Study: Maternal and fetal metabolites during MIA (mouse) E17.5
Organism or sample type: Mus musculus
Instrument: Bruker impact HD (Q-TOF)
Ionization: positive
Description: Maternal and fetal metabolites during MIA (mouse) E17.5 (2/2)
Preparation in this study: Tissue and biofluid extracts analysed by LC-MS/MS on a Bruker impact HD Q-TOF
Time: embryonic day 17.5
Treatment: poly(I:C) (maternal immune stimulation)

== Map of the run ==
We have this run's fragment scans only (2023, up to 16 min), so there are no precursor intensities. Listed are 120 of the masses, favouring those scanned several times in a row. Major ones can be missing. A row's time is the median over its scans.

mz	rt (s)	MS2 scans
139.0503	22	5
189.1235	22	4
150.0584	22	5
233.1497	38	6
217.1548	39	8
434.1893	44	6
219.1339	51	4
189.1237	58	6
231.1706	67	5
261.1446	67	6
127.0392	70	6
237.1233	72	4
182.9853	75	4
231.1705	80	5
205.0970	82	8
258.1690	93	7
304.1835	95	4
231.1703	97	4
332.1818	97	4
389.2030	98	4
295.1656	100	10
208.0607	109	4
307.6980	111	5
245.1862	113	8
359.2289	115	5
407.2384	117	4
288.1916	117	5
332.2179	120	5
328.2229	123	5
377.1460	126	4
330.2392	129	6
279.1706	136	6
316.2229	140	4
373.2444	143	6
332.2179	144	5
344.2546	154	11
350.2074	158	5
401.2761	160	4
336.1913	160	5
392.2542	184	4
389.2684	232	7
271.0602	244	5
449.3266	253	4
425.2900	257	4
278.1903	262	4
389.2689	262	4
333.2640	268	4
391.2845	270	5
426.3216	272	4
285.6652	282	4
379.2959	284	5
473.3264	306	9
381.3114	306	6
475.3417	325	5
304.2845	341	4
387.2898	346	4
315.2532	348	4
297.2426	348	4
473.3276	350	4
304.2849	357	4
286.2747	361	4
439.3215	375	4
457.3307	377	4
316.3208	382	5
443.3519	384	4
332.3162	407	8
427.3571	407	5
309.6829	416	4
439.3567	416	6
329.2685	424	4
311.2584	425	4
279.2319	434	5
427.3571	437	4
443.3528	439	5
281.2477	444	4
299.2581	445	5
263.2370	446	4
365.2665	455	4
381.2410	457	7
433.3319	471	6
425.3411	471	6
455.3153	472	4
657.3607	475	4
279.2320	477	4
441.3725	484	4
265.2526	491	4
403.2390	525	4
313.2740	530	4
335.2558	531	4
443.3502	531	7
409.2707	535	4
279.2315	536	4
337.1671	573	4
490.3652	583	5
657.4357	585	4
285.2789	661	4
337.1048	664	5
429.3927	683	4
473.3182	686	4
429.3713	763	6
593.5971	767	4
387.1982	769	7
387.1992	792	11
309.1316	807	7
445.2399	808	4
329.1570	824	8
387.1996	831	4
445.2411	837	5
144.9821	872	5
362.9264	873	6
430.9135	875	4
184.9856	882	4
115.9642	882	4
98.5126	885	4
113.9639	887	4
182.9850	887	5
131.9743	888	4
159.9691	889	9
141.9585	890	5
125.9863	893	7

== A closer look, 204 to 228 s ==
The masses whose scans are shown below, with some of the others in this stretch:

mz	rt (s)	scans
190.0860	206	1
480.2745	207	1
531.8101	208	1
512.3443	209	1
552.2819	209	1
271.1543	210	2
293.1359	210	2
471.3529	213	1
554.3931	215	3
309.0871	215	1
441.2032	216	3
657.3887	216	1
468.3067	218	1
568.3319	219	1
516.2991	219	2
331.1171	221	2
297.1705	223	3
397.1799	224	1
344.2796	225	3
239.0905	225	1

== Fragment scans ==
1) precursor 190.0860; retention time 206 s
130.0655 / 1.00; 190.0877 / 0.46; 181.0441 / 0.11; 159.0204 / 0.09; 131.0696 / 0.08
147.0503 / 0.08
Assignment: Ion C11H12NO2+, likely [M+H]+ of C11H11NO2; structure open.

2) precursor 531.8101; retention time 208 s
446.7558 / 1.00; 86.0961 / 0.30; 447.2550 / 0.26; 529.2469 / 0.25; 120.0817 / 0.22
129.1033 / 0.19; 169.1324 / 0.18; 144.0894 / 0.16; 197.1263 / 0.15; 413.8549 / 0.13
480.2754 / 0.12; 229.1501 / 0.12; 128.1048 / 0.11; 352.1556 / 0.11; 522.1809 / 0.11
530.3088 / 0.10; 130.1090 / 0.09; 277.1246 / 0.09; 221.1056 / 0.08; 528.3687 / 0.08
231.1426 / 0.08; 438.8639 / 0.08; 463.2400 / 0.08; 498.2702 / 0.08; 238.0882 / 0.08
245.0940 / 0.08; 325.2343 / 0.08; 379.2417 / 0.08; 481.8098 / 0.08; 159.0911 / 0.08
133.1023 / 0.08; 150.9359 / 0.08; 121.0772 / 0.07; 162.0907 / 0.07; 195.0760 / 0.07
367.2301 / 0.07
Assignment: Low-mass fragments fit 133.1023 C10H13+, 129.1033 C6H13N2O+, 120.0817 C8H10N+, 86.0961 C5H12N+. No formula scored well. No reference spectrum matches.

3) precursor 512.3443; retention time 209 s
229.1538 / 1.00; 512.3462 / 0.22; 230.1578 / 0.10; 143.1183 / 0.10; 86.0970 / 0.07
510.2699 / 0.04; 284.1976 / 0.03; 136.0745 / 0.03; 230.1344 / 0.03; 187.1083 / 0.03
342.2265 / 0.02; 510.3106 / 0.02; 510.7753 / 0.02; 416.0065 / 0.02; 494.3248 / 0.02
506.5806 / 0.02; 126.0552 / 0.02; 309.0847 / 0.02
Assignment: Assigned product ions: 229.1538 C11H21N2O3+, 143.1183 C7H15N2O+, 86.0970 C5H12N+. Ion C25H46N5O6+, likely [M+H]+ of C25H45N5O6; structure open.

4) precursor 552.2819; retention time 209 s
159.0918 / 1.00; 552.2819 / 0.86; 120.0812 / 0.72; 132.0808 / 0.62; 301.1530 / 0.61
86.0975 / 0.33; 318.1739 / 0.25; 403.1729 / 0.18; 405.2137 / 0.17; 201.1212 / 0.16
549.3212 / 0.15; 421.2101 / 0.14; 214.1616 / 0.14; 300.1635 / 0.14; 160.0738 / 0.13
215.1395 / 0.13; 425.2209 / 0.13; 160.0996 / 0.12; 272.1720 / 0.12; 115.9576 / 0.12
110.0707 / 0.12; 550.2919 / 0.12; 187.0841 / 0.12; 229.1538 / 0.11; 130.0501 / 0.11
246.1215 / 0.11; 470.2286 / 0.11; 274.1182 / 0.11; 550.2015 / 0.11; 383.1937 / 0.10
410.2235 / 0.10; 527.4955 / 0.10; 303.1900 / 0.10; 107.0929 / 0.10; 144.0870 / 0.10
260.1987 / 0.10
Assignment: Peaks explained: 405.2137 C20H29N4O5+, 318.1739 C19H20N5+, 159.0918 C10H11N2+, 132.0808 C9H10N+, 120.0812 C8H10N+, 86.0975 C5H12N+. Tentative composition C29H38N5O6+.

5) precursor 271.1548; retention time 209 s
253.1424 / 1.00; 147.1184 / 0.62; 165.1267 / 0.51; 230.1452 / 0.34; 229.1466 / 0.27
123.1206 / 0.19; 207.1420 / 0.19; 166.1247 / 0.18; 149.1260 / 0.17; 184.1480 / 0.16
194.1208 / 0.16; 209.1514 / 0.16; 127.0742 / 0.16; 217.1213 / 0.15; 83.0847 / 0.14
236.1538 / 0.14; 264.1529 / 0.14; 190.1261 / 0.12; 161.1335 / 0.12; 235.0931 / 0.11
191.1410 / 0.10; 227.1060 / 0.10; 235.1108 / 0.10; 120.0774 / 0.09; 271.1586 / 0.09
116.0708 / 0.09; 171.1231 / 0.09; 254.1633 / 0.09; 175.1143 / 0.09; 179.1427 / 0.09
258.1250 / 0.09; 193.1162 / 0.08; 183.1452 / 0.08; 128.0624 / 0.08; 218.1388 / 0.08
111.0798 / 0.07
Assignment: Fragment formulas: 253.1424 C14H21O4+, 217.1213 C14H17O2+, 165.1267 C11H17O+, 161.1335 C12H17+, 127.0742 C7H11O2+, 83.0847 C6H11+. Tentative composition C14H23O5+. Much of the strong signal is not assigned to this ion.

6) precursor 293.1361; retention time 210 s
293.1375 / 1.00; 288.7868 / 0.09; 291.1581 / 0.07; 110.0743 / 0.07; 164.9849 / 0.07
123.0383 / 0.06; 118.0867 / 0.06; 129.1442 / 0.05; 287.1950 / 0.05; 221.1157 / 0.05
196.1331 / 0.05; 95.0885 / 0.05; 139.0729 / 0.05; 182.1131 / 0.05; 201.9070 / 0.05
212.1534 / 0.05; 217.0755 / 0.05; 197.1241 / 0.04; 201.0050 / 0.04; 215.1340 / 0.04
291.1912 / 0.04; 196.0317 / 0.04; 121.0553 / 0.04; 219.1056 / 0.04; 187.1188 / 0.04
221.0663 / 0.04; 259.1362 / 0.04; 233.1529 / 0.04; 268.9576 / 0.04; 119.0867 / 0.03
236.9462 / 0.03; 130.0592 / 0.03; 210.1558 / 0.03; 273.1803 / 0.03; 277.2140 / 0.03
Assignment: The ion is C14H22NaO5+. Another ion of the same compound would help confirm this.

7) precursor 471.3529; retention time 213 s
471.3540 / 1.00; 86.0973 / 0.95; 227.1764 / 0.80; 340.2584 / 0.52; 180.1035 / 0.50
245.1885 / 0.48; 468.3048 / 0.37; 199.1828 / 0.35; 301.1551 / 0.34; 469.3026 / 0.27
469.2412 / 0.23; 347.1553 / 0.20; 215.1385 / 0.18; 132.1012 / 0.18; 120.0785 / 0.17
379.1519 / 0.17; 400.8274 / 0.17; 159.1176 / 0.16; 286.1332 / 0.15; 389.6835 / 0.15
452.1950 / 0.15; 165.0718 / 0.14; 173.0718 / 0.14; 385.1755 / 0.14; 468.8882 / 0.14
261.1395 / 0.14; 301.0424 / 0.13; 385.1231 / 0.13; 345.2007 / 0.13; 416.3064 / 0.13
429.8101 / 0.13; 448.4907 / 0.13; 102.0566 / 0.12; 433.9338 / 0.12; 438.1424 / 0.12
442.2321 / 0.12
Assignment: Low-mass fragments fit 159.1176 C12H15+, 86.0973 C5H12N+. No formula scored well. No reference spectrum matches.

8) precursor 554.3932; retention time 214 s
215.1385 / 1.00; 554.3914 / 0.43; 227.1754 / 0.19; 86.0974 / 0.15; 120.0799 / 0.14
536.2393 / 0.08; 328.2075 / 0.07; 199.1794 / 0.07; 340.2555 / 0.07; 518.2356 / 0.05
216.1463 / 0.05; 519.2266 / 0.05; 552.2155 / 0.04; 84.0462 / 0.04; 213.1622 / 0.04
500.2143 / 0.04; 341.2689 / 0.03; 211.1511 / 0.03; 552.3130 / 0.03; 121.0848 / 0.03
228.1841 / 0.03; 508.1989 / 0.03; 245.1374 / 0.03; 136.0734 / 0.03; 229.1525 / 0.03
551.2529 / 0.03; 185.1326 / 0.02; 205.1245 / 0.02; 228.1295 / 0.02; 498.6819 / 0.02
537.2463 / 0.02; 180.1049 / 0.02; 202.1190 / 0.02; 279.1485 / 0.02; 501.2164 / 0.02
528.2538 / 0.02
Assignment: Peaks explained: 227.1754 C12H23N2O2+, 215.1385 C10H19N2O3+, 120.0799 C8H10N+, 86.0974 C5H12N+. Ion C28H52N5O6+, likely [M+H]+ of C28H51N5O6; structure open.

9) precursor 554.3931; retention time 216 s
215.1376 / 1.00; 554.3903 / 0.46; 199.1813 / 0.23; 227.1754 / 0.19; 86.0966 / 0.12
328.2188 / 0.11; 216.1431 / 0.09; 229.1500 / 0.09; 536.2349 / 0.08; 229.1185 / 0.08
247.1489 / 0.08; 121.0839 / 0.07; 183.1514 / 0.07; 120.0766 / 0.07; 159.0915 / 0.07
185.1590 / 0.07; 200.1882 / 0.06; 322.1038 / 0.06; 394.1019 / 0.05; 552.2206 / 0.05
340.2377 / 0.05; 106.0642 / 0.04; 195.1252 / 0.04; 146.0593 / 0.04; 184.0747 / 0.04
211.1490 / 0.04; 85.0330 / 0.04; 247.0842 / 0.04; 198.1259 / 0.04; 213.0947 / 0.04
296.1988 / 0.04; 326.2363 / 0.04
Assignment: Assigned ions: 328.2188 C11H30N5O6+, 247.1489 C19H19+, 229.1185 C10H17N2O4+, 227.1754 C12H23N2O2+, 199.1813 C11H23N2O+, 86.0966 C5H12N+. Ion C28H52N5O6+, likely [M+H]+ of C28H51N5O6; structure open.

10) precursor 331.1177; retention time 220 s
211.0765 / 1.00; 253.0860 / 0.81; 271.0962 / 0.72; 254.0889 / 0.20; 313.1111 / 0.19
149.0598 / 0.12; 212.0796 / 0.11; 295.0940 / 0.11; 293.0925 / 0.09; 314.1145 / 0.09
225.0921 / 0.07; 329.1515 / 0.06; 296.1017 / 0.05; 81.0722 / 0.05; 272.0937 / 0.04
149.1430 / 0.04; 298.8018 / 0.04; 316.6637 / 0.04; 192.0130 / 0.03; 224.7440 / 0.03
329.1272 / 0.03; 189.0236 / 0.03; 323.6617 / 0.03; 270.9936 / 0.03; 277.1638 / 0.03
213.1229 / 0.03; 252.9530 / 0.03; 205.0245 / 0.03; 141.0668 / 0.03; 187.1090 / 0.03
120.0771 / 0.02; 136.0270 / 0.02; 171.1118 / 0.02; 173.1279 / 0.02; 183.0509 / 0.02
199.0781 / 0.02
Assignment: Precursor loses C2H4O2 to 271.0962. Ion C18H19O6+, likely [M+H]+ of C18H18O6; structure open. A better scan would help confirm this.

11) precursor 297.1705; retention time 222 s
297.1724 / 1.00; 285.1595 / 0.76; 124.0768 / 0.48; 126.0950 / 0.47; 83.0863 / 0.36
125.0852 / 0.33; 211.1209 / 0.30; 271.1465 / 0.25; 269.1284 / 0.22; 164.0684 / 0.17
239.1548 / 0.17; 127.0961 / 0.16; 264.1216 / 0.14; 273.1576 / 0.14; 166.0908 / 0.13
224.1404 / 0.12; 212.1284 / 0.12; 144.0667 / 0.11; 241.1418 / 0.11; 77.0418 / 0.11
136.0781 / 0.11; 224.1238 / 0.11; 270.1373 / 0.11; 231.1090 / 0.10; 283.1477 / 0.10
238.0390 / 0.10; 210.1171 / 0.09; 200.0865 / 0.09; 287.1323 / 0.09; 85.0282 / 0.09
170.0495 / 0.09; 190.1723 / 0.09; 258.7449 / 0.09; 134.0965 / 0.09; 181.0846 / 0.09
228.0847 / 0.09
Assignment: Low-mass fragments fit 134.0965 C9H12N+, 124.0768 C7H10NO+, 85.0282 C4H5O2+, 83.0863 C6H11+. No formula scored well. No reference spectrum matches.

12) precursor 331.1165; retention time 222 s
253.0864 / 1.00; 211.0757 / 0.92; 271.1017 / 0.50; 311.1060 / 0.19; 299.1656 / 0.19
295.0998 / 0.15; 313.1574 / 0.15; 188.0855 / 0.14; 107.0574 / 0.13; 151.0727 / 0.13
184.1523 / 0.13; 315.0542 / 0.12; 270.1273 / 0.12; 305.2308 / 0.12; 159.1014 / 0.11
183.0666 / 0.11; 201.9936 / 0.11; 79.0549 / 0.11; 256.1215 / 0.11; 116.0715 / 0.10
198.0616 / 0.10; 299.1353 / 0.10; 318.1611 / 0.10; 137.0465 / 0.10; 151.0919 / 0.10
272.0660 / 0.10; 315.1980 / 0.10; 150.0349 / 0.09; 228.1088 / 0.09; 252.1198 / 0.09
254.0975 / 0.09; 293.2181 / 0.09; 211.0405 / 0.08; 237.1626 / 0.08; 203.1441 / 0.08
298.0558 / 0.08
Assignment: Peaks explained: 253.0864 C16H13O3+, 211.0757 C14H11O2+. Tentative composition C18H19O6+.

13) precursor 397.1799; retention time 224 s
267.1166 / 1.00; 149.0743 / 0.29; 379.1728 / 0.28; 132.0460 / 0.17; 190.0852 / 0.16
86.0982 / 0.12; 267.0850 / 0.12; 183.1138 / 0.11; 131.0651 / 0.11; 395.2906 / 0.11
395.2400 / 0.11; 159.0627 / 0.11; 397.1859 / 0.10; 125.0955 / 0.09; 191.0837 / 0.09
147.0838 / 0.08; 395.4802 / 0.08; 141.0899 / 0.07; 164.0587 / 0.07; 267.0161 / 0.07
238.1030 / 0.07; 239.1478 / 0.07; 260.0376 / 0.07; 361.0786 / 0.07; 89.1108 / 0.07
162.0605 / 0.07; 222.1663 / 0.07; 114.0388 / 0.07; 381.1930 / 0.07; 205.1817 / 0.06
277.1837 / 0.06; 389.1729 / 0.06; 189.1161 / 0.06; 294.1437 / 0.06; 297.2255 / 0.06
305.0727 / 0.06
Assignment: Ion C19H29N2O5S+, likely [M+H]+ of C19H28N2O5S; structure open. A better scan would help confirm this.
Chance of each structure for C19H28N2O5S [M+H]+:
  CC(C)(CO)C(O)C(=O)NCCC(=O)NCCSC(=O)Cc1ccccc1 (in silico) (0.17)
  none of these (0.83)

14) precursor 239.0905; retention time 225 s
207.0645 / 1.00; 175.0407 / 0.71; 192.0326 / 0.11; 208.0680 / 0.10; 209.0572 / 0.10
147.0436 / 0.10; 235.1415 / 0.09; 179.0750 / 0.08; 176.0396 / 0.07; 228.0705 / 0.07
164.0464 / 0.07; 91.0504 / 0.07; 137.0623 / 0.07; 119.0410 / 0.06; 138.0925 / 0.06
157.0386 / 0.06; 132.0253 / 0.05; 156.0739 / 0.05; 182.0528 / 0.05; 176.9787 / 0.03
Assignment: Precursor loses CH4O to 207.0645. No formula scored well. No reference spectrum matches.

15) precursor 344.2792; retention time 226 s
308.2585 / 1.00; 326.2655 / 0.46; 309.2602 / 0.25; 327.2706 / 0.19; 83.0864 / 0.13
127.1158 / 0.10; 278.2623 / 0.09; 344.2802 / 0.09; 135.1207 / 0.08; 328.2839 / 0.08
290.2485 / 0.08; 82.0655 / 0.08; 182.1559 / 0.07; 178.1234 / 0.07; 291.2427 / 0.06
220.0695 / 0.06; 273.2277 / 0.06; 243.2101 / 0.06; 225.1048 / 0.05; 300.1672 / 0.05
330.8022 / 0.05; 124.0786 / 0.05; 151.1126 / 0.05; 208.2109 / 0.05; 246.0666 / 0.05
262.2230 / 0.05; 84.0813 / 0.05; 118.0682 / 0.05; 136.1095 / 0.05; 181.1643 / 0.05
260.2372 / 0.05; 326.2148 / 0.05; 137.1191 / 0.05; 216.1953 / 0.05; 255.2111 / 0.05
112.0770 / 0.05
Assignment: The ion is C19H38NO4+.

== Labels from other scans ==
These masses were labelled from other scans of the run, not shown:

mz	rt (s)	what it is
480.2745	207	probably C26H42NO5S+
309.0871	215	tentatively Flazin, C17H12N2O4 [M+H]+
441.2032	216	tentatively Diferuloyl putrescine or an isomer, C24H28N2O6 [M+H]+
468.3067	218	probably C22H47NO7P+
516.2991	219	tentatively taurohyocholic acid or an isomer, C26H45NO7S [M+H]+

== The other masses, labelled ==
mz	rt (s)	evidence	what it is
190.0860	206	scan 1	probably C11H11NO2 [M+H]+
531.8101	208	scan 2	unknown
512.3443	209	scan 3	probably C25H45N5O6 [M+H]+
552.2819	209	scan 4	tentatively C29H38N5O6+
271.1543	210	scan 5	tentatively C14H23O5+ (the spectrum may be mixed)
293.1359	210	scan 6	probably C14H22NaO5+
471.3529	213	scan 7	unknown
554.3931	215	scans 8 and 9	probably C28H51N5O6 [M+H]+
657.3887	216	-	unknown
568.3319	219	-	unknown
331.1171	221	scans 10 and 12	probably C18H18O6 [M+H]+
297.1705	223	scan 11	unknown
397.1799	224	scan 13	probably C19H28N2O5S [M+H]+
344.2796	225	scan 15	C19H38NO4+
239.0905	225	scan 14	unknown